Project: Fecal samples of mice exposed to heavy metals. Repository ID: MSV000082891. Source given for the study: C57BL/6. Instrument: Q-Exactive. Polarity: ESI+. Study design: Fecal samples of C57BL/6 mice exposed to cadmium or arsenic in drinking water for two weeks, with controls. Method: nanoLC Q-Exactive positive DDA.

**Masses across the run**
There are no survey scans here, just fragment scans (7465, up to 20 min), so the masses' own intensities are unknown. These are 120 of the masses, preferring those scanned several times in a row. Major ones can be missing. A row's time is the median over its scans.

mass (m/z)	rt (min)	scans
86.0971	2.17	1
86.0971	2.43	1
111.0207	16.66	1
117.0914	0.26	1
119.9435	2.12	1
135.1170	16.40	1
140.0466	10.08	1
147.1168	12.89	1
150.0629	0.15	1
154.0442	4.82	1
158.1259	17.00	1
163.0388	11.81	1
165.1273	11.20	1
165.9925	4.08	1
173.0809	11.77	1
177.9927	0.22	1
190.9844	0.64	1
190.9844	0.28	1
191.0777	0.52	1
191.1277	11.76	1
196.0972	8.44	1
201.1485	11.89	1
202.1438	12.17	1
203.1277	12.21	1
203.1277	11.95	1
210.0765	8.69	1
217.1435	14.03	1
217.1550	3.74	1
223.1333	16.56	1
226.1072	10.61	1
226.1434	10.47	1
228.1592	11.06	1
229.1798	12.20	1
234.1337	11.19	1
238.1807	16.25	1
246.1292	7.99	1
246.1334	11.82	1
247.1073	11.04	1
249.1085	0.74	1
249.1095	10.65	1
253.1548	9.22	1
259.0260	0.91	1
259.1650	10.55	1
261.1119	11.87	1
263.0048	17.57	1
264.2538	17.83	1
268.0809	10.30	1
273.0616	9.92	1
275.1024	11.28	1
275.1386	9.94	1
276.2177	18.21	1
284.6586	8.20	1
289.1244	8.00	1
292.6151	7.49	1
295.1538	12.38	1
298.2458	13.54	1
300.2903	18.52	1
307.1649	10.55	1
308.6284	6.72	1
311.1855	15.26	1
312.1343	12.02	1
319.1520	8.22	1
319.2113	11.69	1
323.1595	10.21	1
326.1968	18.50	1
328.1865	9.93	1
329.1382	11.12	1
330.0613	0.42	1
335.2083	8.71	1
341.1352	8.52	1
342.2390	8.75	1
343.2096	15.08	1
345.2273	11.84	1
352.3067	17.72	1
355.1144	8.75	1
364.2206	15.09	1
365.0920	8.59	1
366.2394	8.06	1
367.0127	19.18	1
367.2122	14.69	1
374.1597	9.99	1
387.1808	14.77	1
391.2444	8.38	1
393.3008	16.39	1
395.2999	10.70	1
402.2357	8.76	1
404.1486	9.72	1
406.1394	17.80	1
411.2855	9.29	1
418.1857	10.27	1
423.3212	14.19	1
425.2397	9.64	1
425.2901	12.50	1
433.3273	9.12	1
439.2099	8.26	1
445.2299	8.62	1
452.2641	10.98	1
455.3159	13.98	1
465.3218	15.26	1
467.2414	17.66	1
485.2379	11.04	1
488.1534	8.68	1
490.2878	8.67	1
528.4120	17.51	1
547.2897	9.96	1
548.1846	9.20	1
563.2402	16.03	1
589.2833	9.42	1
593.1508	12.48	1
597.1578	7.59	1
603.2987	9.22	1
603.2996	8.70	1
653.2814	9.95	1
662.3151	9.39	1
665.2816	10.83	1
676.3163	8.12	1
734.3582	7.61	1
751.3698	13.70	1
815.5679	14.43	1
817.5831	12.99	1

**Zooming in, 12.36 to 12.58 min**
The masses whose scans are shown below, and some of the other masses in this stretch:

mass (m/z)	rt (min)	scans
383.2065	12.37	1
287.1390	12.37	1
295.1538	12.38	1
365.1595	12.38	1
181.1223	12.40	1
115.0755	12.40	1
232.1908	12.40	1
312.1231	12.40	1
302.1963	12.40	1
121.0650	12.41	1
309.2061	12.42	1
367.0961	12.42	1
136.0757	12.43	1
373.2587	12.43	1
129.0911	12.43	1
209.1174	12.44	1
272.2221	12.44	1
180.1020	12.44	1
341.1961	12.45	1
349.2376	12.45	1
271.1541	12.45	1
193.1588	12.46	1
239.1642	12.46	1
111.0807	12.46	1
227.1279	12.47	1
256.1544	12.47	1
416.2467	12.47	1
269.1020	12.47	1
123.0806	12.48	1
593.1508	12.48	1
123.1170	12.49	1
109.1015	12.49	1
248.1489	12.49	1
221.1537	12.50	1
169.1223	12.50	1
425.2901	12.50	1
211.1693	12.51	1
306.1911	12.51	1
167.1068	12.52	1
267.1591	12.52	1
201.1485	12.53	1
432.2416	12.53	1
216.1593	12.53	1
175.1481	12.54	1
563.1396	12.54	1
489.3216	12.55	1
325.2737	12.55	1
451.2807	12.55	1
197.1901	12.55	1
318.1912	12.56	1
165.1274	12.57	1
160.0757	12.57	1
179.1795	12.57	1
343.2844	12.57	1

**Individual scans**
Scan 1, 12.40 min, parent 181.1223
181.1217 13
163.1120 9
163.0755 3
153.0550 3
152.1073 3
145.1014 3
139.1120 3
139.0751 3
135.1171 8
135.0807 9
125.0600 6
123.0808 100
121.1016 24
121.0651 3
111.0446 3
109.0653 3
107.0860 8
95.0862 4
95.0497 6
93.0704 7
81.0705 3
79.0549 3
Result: Ion formula C11H17O2+; adduct and structure open. Confidence 1.00.
Peak formulas, by exact mass:
  93.0704 = C7H9+ (loss of C4H8O2)
  95.0497 = C6H7O+ (loss of C5H10O)
  107.0860 = C8H11+ (loss of C3H6O2)
  121.1016 = C9H13+ (loss of C2H4O2)
  123.0808 = C8H11O+ (loss of C3H6O)
  125.0600 = C7H9O2+ (loss of C4H8)
  135.0807 = C9H11O+ (loss of C2H6O)
  135.1171 = C10H15+ (loss of CH2O2)
  163.1120 = C11H15O+ (loss of H2O)
  181.1217 = C11H17O2+ precursor

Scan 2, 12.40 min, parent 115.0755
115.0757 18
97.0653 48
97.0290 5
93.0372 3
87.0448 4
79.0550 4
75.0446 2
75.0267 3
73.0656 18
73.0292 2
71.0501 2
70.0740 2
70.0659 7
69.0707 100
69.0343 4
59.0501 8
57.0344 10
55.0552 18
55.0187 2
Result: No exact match. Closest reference: Mevalolactone, CC1(O)CCOC(=O)C1 ([M+H]+ 131.0703), shifted by -15.9949 (-O). So [M+H]+ of C6H10O2. Likely change: one oxygen fewer (a deoxy form). The formula is firmer than the structure.
Peak formulas, by exact mass:
  55.0552 = C4H7+ (loss of C2H4O2)
  59.0501 = C3H7O+ (loss of C3H4O)
  69.0343 = C4H5O+ (loss of C2H6O)
  69.0707 = C5H9+ (loss of CH2O2)
  71.0501 = C4H7O+ (loss of C2H4O)
  73.0656 = C4H9O+ (loss of C2H2O)
  79.0550 = C6H7+ (loss of 2 H2O)
  87.0448 = C4H7O2+ (loss of C2H4)
  97.0653 = C6H9O+ (loss of H2O)
  115.0757 = C6H11O2+ precursor

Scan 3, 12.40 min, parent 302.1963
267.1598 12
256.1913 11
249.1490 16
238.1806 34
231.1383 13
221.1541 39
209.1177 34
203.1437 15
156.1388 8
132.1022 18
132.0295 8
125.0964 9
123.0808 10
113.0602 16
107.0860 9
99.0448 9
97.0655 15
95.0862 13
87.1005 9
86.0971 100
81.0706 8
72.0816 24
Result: C15H28NO5+; most likely C15H27NO5 as [M+H]+. No structure assigned. Confidence 0.94. Class: Carboxylic acids and derivatives.
Peak formulas, by exact mass:
  72.0816 = C4H10N+
  81.0706 = C6H9+
  86.0971 = C5H12N+
  95.0862 = C7H11+
  97.0655 = C6H9O+
  99.0448 = C5H7O2+
  107.0860 = C8H11+
  113.0602 = C6H9O2+
  123.0808 = C8H11O+
  125.0964 = C8H13O+
  132.0295 = C4H6NO4+
  132.1022 = C6H14NO2+
  156.1388 = C9H18NO+
  203.1437 = C14H19O+
  209.1177 = C12H17O3+
  221.1541 = C14H21O2+
  231.1383 = C15H19O2+
  238.1806 = C14H24NO2+ (loss of CH2O2 + H2O)
  249.1490 = C15H21O3+ (loss of 2 H2O + NH3)
  256.1913 = C14H26NO3+ (loss of CH2O2)
  267.1598 = C15H23O4+ (loss of H2O + NH3)

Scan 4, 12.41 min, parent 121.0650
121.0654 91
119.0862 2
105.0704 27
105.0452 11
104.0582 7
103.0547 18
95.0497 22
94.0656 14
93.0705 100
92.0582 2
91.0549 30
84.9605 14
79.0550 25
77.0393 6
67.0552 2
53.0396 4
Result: Ion formula C8H9O+; adduct and structure open. Confidence 1.00.
Peak formulas, by exact mass:
  53.0396 = C4H5+ (loss of C4H4O)
  77.0393 = C6H5+ (loss of C2H4O)
  79.0550 = C6H7+ (loss of C2H2O)
  91.0549 = C7H7+ (loss of CH2O)
  93.0705 = C7H9+ (loss of CO)
  95.0497 = C6H7O+ (loss of C2H2)
  103.0547 = C8H7+ (loss of H2O)
  121.0654 = C8H9O+ precursor

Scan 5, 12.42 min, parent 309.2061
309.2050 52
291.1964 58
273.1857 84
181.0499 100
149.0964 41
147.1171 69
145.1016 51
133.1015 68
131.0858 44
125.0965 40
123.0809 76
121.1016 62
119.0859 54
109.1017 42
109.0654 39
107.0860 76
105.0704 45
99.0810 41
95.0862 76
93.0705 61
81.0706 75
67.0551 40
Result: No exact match. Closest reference: FA 18:2;O3 ([M+H-H2O]+ 311.2217), shifted by -2.0157 (-H2). Ion formula C18H29O4+. Treat the relationship as a lead only.
Peak formulas, by exact mass:
  67.0551 = C5H7+
  81.0706 = C6H9+
  93.0705 = C7H9+
  95.0862 = C7H11+
  105.0704 = C8H9+
  107.0860 = C8H11+
  109.0654 = C7H9O+
  109.1017 = C8H13+
  119.0859 = C9H11+
  121.1016 = C9H13+
  123.0809 = C8H11O+
  125.0965 = C8H13O+
  131.0858 = C10H11+
  133.1015 = C10H13+
  145.1016 = C11H13+
  147.1171 = C11H15+
  149.0964 = C10H13O+
  273.1857 = C18H25O2+ (loss of 2 H2O)
  291.1964 = C18H27O3+ (loss of H2O)
  309.2050 = C18H29O4+ precursor

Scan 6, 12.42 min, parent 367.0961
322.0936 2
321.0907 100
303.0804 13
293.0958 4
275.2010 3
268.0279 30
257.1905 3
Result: C16H19N2O6S+; most likely C16H18N2O6S as [M+H]+. No structure assigned. Confidence 0.91.
Peak formulas, by exact mass:
  268.0279 = C11H10NO5S+ (loss of C5H9NO)
  303.0804 = C15H15N2O3S+ (loss of CH2O2 + H2O)
  321.0907 = C15H17N2O4S+ (loss of CH2O2)

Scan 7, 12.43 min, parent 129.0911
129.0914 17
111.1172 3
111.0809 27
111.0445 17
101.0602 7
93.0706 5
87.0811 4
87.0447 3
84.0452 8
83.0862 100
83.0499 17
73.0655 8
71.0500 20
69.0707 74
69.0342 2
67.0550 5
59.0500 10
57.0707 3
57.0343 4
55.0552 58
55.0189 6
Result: C7H13O2+; most likely C7H12O2 as [M+H]+. No structure assigned. Confidence 0.90.
Peak formulas, by exact mass:
  55.0189 = C3H3O+ (loss of C4H10O)
  55.0552 = C4H7+ (loss of C3H6O2)
  59.0500 = C3H7O+ (loss of C4H6O)
  67.0550 = C5H7+ (loss of C2H6O2)
  69.0707 = C5H9+ (loss of C2H4O2)
  71.0500 = C4H7O+ (loss of C3H6O)
  73.0655 = C4H9O+ (loss of C3H4O)
  83.0499 = C5H7O+ (loss of C2H6O)
  83.0862 = C6H11+ (loss of CH2O2)
  93.0706 = C7H9+ (loss of 2 H2O)
  101.0602 = C5H9O2+ (loss of C2H4)
  111.0809 = C7H11O+ (loss of H2O)
  129.0914 = C7H13O2+ precursor

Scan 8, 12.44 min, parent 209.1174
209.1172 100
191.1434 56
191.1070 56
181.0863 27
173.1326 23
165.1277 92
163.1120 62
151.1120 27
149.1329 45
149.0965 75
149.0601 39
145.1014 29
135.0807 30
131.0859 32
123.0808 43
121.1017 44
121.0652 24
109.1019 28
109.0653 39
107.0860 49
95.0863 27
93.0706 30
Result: Ion formula C12H17O3+; adduct and structure open. Confidence 0.99.
Peak formulas, by exact mass:
  93.0706 = C7H9+
  95.0863 = C7H11+
  107.0860 = C8H11+
  109.0653 = C7H9O+
  109.1019 = C8H13+
  121.0652 = C8H9O+ (loss of C4H8O2)
  121.1017 = C9H13+ (loss of C3H4O3)
  123.0808 = C8H11O+ (loss of C4H6O2)
  131.0859 = C10H11+ (loss of C2H6O3)
  135.0807 = C9H11O+ (loss of C3H6O2)
  145.1014 = C11H13+ (loss of CH2O2 + H2O)
  149.0601 = C9H9O2+ (loss of C3H8O)
  149.0965 = C10H13O+ (loss of C2H4O2)
  151.1120 = C10H15O+ (loss of C2H2O2)
  163.1120 = C11H15O+ (loss of CH2O2)
  165.1277 = C11H17O+ (loss of CO2)
  181.0863 = C10H13O3+ (loss of C2H4)
  191.1070 = C12H15O2+ (loss of H2O)
  209.1172 = C12H17O3+ precursor

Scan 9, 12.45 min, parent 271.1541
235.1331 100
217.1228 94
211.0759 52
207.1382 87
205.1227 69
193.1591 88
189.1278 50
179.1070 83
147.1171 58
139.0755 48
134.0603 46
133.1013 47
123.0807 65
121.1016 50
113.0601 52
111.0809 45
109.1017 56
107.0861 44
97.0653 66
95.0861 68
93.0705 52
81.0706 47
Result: Ion formula C14H23O5+; adduct and structure open. Confidence 0.97.
Peak formulas, by exact mass:
  81.0706 = C6H9+
  93.0705 = C7H9+
  95.0861 = C7H11+
  97.0653 = C6H9O+
  107.0861 = C8H11+
  109.1017 = C8H13+
  111.0809 = C7H11O+
  113.0601 = C6H9O2+
  121.1016 = C9H13+
  123.0807 = C8H11O+
  133.1013 = C10H13+
  139.0755 = C8H11O2+
  147.1171 = C11H15+
  179.1070 = C11H15O2+ (loss of C3H8O3)
  189.1278 = C13H17O+
  193.1591 = C13H21O+ (loss of CH2O4)
  205.1227 = C13H17O2+
  207.1382 = C13H19O2+ (loss of CH2O2 + H2O)
  217.1228 = C14H17O2+ (loss of 3 H2O)
  235.1331 = C14H19O3+ (loss of 2 H2O)

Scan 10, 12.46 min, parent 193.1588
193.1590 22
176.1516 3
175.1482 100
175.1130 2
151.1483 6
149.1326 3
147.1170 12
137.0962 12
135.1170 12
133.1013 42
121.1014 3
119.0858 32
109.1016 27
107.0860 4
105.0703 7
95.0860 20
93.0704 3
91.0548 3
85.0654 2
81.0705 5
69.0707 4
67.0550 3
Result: Ion formula C13H21O+; adduct and structure open. Confidence 1.00.
Peak formulas, by exact mass:
  81.0705 = C6H9+
  95.0860 = C7H11+ (loss of C6H10O)
  105.0703 = C8H9+ (loss of C5H12O)
  107.0860 = C8H11+ (loss of C5H10O)
  109.1016 = C8H13+ (loss of C5H8O)
  119.0858 = C9H11+ (loss of C4H10O)
  133.1013 = C10H13+ (loss of C3H8O)
  135.1170 = C10H15+ (loss of C3H6O)
  137.0962 = C9H13O+ (loss of C4H8)
  147.1170 = C11H15+ (loss of C2H6O)
  151.1483 = C11H19+ (loss of C2H2O)
  175.1482 = C13H19+ (loss of H2O)
  193.1590 = C13H21O+ precursor

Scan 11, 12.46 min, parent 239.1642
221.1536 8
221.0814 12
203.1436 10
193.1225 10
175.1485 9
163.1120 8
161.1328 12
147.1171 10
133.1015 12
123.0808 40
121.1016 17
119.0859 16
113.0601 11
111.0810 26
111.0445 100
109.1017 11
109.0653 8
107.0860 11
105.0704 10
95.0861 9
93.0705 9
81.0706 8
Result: Ion formula C14H23O3+; adduct and structure open. Confidence 1.00.
Peak formulas, by exact mass:
  81.0706 = C6H9+
  93.0705 = C7H9+
  95.0861 = C7H11+
  105.0704 = C8H9+
  107.0860 = C8H11+
  109.0653 = C7H9O+
  109.1017 = C8H13+
  111.0445 = C6H7O2+
  111.0810 = C7H11O+
  113.0601 = C6H9O2+
  119.0859 = C9H11+
  121.1016 = C9H13+
  123.0808 = C8H11O+
  133.1015 = C10H13+
  147.1171 = C11H15+ (loss of C3H8O3)
  161.1328 = C12H17+ (loss of C2H6O3)
  163.1120 = C11H15O+ (loss of C3H8O2)
  175.1485 = C13H19+ (loss of CH2O2 + H2O)
  193.1225 = C12H17O2+ (loss of C2H6O)
  203.1436 = C14H19O+ (loss of 2 H2O)
  221.1536 = C14H21O2+ (loss of H2O)

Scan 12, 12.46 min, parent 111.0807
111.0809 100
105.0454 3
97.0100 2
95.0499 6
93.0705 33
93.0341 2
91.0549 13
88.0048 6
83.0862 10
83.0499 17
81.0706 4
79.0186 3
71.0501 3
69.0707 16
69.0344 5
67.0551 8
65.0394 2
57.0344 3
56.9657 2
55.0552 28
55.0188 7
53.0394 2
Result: Ion formula C7H11O+; adduct and structure open. Confidence 0.97.
Peak formulas, by exact mass:
  53.0394 = C4H5+ (loss of C3H6O)
  55.0188 = C3H3O+ (loss of C4H8)
  55.0552 = C4H7+ (loss of C3H4O)
  57.0344 = C3H5O+ (loss of C4H6)
  65.0394 = C5H5+ (loss of C2H6O)
  67.0551 = C5H7+ (loss of C2H4O)
  69.0344 = C4H5O+ (loss of C3H6)
  69.0707 = C5H9+ (loss of C2H2O)
  71.0501 = C4H7O+ (loss of C3H4)
  81.0706 = C6H9+ (loss of CH2O)
  83.0499 = C5H7O+ (loss of C2H4)
  83.0862 = C6H11+ (loss of CO)
  93.0705 = C7H9+ (loss of H2O)
  95.0499 = C6H7O+ (loss of CH4)
  111.0809 = C7H11O+ precursor

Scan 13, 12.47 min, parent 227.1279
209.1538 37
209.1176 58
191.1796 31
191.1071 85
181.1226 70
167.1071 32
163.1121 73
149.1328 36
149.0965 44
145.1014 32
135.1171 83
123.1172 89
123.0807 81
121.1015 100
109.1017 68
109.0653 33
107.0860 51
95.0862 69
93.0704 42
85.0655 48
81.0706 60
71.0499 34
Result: C12H19O4+; most likely C12H18O4 as [M+H]+. No structure assigned. Confidence 0.89.
Peak formulas, by exact mass:
  71.0499 = C4H7O+
  81.0706 = C6H9+
  85.0655 = C5H9O+
  93.0704 = C7H9+
  95.0862 = C7H11+
  107.0860 = C8H11+
  109.0653 = C7H9O+
  109.1017 = C8H13+
  121.1015 = C9H13+
  123.0807 = C8H11O+
  123.1172 = C9H15+
  135.1171 = C10H15+ (loss of C2H4O4)
  145.1014 = C11H13+
  149.0965 = C10H13O+ (loss of C2H6O3)
  149.1328 = C11H17+ (loss of CH2O4)
  163.1121 = C11H15O+ (loss of CH2O2 + H2O)
  167.1071 = C10H15O2+ (loss of C2H4O2)
  181.1226 = C11H17O2+ (loss of CH2O2)
  191.1071 = C12H15O2+ (loss of 2 H2O)
  209.1176 = C12H17O3+ (loss of H2O)

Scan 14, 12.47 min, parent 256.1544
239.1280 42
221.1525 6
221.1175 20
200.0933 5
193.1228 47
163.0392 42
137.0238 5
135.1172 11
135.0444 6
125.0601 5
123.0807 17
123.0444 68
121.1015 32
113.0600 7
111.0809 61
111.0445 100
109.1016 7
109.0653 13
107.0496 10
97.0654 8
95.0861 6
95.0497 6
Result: Ion formula C13H22NO4+; adduct and structure open. Confidence 0.91.
Peak formulas, by exact mass:
  95.0497 = C6H7O+
  95.0861 = C7H11+
  97.0654 = C6H9O+
  107.0496 = C7H7O+
  109.0653 = C7H9O+
  109.1016 = C8H13+
  111.0445 = C6H7O2+
  111.0809 = C7H11O+
  113.0600 = C6H9O2+
  121.1015 = C9H13+
  123.0444 = C7H7O2+
  123.0807 = C8H11O+
  125.0601 = C7H9O2+
  135.0444 = C8H7O2+
  135.1172 = C10H15+
  137.0238 = C7H5O3+
  193.1228 = C12H17O2+ (loss of CH5NO2)
  200.0933 = C9H14NO4+ (loss of C4H8)
  221.1175 = C13H17O3+ (loss of H2O + NH3)
  239.1280 = C13H19O4+ (loss of NH3)

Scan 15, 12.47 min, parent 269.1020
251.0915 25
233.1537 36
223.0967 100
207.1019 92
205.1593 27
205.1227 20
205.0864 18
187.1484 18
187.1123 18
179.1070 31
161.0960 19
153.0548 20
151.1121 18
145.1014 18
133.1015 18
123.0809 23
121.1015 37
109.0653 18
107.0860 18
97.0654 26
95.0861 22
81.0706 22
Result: C13H17O6+; most likely C13H16O6 as [M+H]+. No structure assigned. Confidence 0.76.
Peak formulas, by exact mass:
  81.0706 = C6H9+
  95.0861 = C7H11+
  97.0654 = C6H9O+
  107.0860 = C8H11+
  109.0653 = C7H9O+
  121.1015 = C9H13+
  123.0809 = C8H11O+
  133.1015 = C10H13+
  145.1014 = C11H13+
  151.1121 = C10H15O+
  153.0548 = C8H9O3+
  161.0960 = C11H13O+
  179.1070 = C11H15O2+ (loss of C2H2O4)
  205.0864 = C12H13O3+ (loss of CH2O2 + H2O)
  207.1019 = C12H15O3+ (loss of CH2O3)
  223.0967 = C12H15O4+ (loss of CH2O2)
  251.0915 = C13H15O5+ (loss of H2O)

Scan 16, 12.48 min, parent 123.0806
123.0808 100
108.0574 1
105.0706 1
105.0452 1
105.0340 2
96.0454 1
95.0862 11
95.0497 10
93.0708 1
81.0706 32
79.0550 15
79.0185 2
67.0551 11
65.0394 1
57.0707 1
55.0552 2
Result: Ion formula C8H11O+; adduct and structure open. Confidence 1.00.
Peak formulas, by exact mass:
  55.0552 = C4H7+ (loss of C4H4O)
  57.0707 = C4H9+ (loss of C4H2O)
  67.0551 = C5H7+ (loss of C3H4O)
  79.0185 = C5H3O+ (loss of C3H8)
  79.0550 = C6H7+ (loss of C2H4O)
  81.0706 = C6H9+ (loss of C2H2O)
  93.0708 = C7H9+ (loss of CH2O)
  95.0497 = C6H7O+ (loss of C2H4)
  95.0862 = C7H11+ (loss of CO)
  123.0808 = C8H11O+ precursor

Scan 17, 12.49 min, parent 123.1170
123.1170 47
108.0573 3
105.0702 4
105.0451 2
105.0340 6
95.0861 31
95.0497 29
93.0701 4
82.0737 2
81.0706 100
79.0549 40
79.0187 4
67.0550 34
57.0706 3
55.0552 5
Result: Ion formula C9H15+; adduct and structure open. Confidence 1.00.
Peak formulas, by exact mass:
  55.0552 = C4H7+ (loss of C5H8)
  67.0550 = C5H7+ (loss of C4H8)
  79.0549 = C6H7+ (loss of C3H8)
  81.0706 = C6H9+ (loss of C3H6)
  93.0701 = C7H9+ (loss of C2H6)
  95.0861 = C7H11+ (loss of C2H4)
  123.1170 = C9H15+ precursor

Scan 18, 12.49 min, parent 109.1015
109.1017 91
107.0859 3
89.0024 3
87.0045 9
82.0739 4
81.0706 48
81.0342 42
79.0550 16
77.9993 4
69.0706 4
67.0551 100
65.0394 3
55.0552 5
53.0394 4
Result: Ion formula C8H13+; adduct and structure open. Confidence 1.00.
Peak formulas, by exact mass:
  53.0394 = C4H5+ (loss of C4H8)
  55.0552 = C4H7+ (loss of C4H6)
  67.0551 = C5H7+ (loss of C3H6)
  69.0706 = C5H9+ (loss of C3H4)
  79.0550 = C6H7+ (loss of C2H6)
  81.0706 = C6H9+ (loss of C2H4)
  109.1017 = C8H13+ precursor

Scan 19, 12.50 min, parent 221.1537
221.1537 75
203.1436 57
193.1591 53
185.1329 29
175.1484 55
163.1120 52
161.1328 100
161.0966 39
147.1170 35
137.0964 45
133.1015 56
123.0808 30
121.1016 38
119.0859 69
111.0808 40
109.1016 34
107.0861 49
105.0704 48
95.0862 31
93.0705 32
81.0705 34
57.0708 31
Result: Ion formula C14H21O2+; adduct and structure open. Confidence 1.00.
Peak formulas, by exact mass:
  57.0708 = C4H9+
  81.0705 = C6H9+
  93.0705 = C7H9+
  95.0862 = C7H11+
  105.0704 = C8H9+
  107.0861 = C8H11+
  109.1016 = C8H13+
  111.0808 = C7H11O+
  119.0859 = C9H11+
  121.1016 = C9H13+
  123.0808 = C8H11O+ (loss of C6H10O)
  133.1015 = C10H13+ (loss of C4H8O2)
  137.0964 = C9H13O+ (loss of C5H8O)
  147.1170 = C11H15+ (loss of C3H6O2)
  161.0966 = C11H13O+ (loss of C3H8O)
  161.1328 = C12H17+ (loss of C2H4O2)
  163.1120 = C11H15O+ (loss of C3H6O)
  175.1484 = C13H19+ (loss of CH2O2)
  185.1329 = C14H17+ (loss of 2 H2O)
  193.1591 = C13H21O+ (loss of CO)
  203.1436 = C14H19O+ (loss of H2O)
  221.1537 = C14H21O2+ precursor

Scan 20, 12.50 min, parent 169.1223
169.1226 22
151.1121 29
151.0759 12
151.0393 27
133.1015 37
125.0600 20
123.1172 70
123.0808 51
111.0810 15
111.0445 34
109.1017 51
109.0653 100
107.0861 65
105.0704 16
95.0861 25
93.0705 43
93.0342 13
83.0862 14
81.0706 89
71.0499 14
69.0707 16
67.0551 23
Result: Ion formula C10H17O2+; adduct and structure open. Confidence 1.00.
Peak formulas, by exact mass:
  67.0551 = C5H7+
  69.0707 = C5H9+
  71.0499 = C4H7O+ (loss of C6H10O)
  81.0706 = C6H9+ (loss of C4H8O2)
  83.0862 = C6H11+ (loss of C4H6O2)
  93.0705 = C7H9+ (loss of C3H8O2)
  95.0861 = C7H11+ (loss of C3H6O2)
  105.0704 = C8H9+
  107.0861 = C8H11+ (loss of C2H6O2)
  109.0653 = C7H9O+ (loss of C3H8O)
  109.1017 = C8H13+ (loss of C2H4O2)
  111.0445 = C6H7O2+ (loss of C4H10)
  111.0810 = C7H11O+ (loss of C3H6O)
  123.0808 = C8H11O+ (loss of C2H6O)
  123.1172 = C9H15+ (loss of CH2O2)
  125.0600 = C7H9O2+ (loss of C3H8)
  133.1015 = C10H13+ (loss of 2 H2O)
  151.1121 = C10H15O+ (loss of H2O)
  169.1226 = C10H17O2+ precursor

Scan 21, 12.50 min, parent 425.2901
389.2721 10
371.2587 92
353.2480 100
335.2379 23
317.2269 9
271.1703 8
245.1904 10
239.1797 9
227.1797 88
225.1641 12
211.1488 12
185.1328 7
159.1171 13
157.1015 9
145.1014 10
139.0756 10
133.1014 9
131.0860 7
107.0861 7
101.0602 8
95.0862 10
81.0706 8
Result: C24H41O6+; most likely C24H40O6 as [M+H]+. No structure assigned. Confidence 0.96. Class: Steroids and steroid derivatives.
Possible structures for C24H40O6 [M+H]+ (probability):
  CC(CCC(=O)O)C1CCC2C3C(O)C(O)C4CC(O)CCC4(C)C3CC(O)C12C (0.17)
  CC(CCC(=O)O)C1(O)CCC2C3C(O)CC4CC(O)CCC4(C)C3CC(O)C21C (0.12)
  CC(CCC(=O)O)C1C(O)CC2C3C(O)CC4CC(O)CCC4(C)C3CC(O)C21C (0.08)
  1beta-Hydroxycholic acid, CC(CCC(=O)O)C1CCC2C3C(O)CC4CC(O)CC(O)C4(C)C3CC(O)C12C (0.08)
  none of these (0.55)
Peak formulas, by exact mass:
  81.0706 = C6H9+
  95.0862 = C7H11+
  101.0602 = C5H9O2+
  107.0861 = C8H11+
  131.0860 = C10H11+
  133.1014 = C10H13+
  139.0756 = C8H11O2+
  145.1014 = C11H13+
  157.1015 = C12H13+
  159.1171 = C12H15+
  185.1328 = C14H17+
  211.1488 = C16H19+
  225.1641 = C17H21+
  227.1797 = C17H23+
  245.1904 = C17H25O+
  335.2379 = C24H31O+
  353.2480 = C24H33O2+
  371.2587 = C24H35O3+ (loss of 3 H2O)
  389.2721 = C24H37O4+ (loss of 2 H2O)

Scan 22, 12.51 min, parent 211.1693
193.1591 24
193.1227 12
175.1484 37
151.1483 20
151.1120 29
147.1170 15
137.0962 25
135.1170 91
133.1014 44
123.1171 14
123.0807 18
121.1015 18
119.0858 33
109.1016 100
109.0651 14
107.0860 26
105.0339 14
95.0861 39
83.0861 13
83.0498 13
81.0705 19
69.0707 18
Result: C13H23O2+; most likely C13H22O2 as [M+H]+. No structure assigned. Confidence 0.82.
Peak formulas, by exact mass:
  69.0707 = C5H9+
  81.0705 = C6H9+
  83.0498 = C5H7O+
  83.0861 = C6H11+
  95.0861 = C7H11+
  107.0860 = C8H11+
  109.0651 = C7H9O+
  109.1016 = C8H13+
  121.1015 = C9H13+ (loss of C4H10O2)
  123.0807 = C8H11O+ (loss of C5H12O)
  123.1171 = C9H15+ (loss of C4H8O2)
  133.1014 = C10H13+
  135.1170 = C10H15+ (loss of C3H8O2)
  137.0962 = C9H13O+ (loss of C4H10O)
  147.1170 = C11H15+
  151.1120 = C10H15O+ (loss of C3H8O)
  151.1483 = C11H19+ (loss of C2H4O2)
  175.1484 = C13H19+ (loss of 2 H2O)
  193.1591 = C13H21O+ (loss of H2O)

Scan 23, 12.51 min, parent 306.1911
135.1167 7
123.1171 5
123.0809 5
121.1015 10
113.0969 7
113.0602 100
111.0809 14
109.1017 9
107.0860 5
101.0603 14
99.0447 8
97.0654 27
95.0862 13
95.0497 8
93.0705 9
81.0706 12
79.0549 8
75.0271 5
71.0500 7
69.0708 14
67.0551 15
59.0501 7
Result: C14H28NO6+; most likely C14H24O6 as [M+NH4]+. No structure assigned. Confidence 0.94.
Peak formulas, by exact mass:
  59.0501 = C3H7O+
  67.0551 = C5H7+
  69.0708 = C5H9+
  71.0500 = C4H7O+
  79.0549 = C6H7+
  81.0706 = C6H9+
  93.0705 = C7H9+
  95.0497 = C6H7O+
  95.0862 = C7H11+
  97.0654 = C6H9O+
  99.0447 = C5H7O2+
  101.0603 = C5H9O2+
  107.0860 = C8H11+
  109.1017 = C8H13+
  111.0809 = C7H11O+
  113.0602 = C6H9O2+
  113.0969 = C7H13O+
  121.1015 = C9H13+
  123.0809 = C8H11O+
  123.1171 = C9H15+
  135.1167 = C10H15+

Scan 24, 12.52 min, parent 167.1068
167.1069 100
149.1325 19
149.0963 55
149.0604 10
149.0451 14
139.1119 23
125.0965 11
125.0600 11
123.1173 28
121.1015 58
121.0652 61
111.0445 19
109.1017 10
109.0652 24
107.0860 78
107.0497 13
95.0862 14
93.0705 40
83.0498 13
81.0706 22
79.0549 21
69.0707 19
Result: Ion formula C10H15O2+; adduct and structure open. Confidence 1.00.
Peak formulas, by exact mass:
  69.0707 = C5H9+ (loss of C5H6O2)
  79.0549 = C6H7+ (loss of C4H8O2)
  81.0706 = C6H9+ (loss of C4H6O2)
  83.0498 = C5H7O+ (loss of C5H8O)
  93.0705 = C7H9+ (loss of C3H6O2)
  95.0862 = C7H11+ (loss of C3H4O2)
  107.0497 = C7H7O+ (loss of C3H8O)
  107.0860 = C8H11+ (loss of C2H4O2)
  109.0652 = C7H9O+ (loss of C3H6O)
  109.1017 = C8H13+ (loss of C2H2O2)
  111.0445 = C6H7O2+ (loss of C4H8)
  121.0652 = C8H9O+ (loss of C2H6O)
  121.1015 = C9H13+ (loss of CH2O2)
  123.1173 = C9H15+ (loss of CO2)
  125.0600 = C7H9O2+ (loss of C3H6)
  125.0965 = C8H13O+ (loss of C2H2O)
  139.1119 = C9H15O+ (loss of CO)
  149.0963 = C10H13O+ (loss of H2O)
  167.1069 = C10H15O2+ precursor

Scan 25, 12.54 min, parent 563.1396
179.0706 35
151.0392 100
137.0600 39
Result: Ion formula probably C26H27O14+. Confidence 0.59.
Peak formulas, by exact mass:
  137.0600 = C8H9O2+
  151.0392 = C8H7O3+
  179.0706 = C10H11O3+

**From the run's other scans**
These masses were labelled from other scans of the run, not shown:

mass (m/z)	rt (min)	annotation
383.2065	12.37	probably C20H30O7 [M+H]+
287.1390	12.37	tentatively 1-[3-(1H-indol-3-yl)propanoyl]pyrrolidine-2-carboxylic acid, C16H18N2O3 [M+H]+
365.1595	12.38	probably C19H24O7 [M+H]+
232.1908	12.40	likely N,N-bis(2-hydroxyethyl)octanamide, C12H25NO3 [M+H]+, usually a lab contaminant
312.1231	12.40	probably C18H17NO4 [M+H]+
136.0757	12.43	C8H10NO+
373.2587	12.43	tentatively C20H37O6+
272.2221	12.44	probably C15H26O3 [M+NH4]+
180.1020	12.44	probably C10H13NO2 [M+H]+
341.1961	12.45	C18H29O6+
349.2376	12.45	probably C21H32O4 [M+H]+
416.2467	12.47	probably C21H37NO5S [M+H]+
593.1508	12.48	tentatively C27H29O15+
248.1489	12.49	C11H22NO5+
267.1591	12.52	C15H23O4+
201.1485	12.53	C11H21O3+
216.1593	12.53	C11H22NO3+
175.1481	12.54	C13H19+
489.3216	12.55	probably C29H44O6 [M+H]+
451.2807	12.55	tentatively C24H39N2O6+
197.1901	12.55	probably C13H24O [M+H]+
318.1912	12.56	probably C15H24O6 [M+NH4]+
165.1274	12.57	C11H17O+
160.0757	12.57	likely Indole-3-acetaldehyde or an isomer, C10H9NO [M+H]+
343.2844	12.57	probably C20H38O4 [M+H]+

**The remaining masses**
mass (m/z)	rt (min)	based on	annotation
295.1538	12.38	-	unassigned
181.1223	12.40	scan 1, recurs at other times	C11H17O2+ (perhaps background, or a peak's tail)
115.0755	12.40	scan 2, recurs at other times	probably C6H10O2 [M+H]+ (perhaps background, or a peak's tail)
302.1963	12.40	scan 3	probably C15H27NO5 [M+H]+
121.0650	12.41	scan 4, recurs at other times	C8H9O+ (perhaps background, or a peak's tail)
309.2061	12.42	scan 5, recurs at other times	C18H29O4+ (perhaps background, or a peak's tail)
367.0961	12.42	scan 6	probably C16H18N2O6S [M+H]+
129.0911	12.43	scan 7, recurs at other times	probably C7H12O2 [M+H]+ (perhaps background, or a peak's tail)
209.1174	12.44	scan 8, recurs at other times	C12H17O3+ (perhaps background, or a peak's tail)
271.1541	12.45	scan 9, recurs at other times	C14H23O5+ (perhaps background, or a peak's tail)
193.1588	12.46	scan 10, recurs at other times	C13H21O+ (perhaps background, or a peak's tail)
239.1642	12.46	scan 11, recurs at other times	C14H23O3+ (perhaps background, or a peak's tail)
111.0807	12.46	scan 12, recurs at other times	C7H11O+ (perhaps background, or a peak's tail)
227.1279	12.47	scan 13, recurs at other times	probably C12H18O4 [M+H]+ (perhaps background, or a peak's tail)
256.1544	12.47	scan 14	C13H22NO4+
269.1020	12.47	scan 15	probably C13H16O6 [M+H]+
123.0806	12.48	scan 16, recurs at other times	C8H11O+ (perhaps background, or a peak's tail)
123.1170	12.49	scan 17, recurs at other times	C9H15+ (perhaps background, or a peak's tail)
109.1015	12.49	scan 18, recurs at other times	C8H13+ (perhaps background, or a peak's tail)
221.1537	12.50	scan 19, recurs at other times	C14H21O2+ (perhaps background, or a peak's tail)
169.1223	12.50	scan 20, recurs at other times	C10H17O2+ (perhaps background, or a peak's tail)
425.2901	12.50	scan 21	probably C24H40O6 [M+H]+
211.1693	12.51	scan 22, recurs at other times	probably C13H22O2 [M+H]+ (perhaps background, or a peak's tail)
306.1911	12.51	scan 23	probably C14H24O6 [M+NH4]+
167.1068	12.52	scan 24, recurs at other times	C10H15O2+ (perhaps background, or a peak's tail)
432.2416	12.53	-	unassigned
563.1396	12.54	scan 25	tentatively C26H27O14+
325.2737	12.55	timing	probably [M+H-H2O]+ of the molecule that gives 343.2844 (C20H38O4)
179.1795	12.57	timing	probably [M+H-H2O]+ of the molecule that gives 197.1901 (C13H24O)

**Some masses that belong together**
- At 12.55 min, 2 masses probably come from one molecule, C13H24O: 197.1901 [M+H]+ and 179.1795 [M+H-H2O]+.
- At 12.57 min, 2 masses probably come from one molecule, C20H38O4: 343.2844 [M+H]+ and 325.2737 [M+H-H2O]+.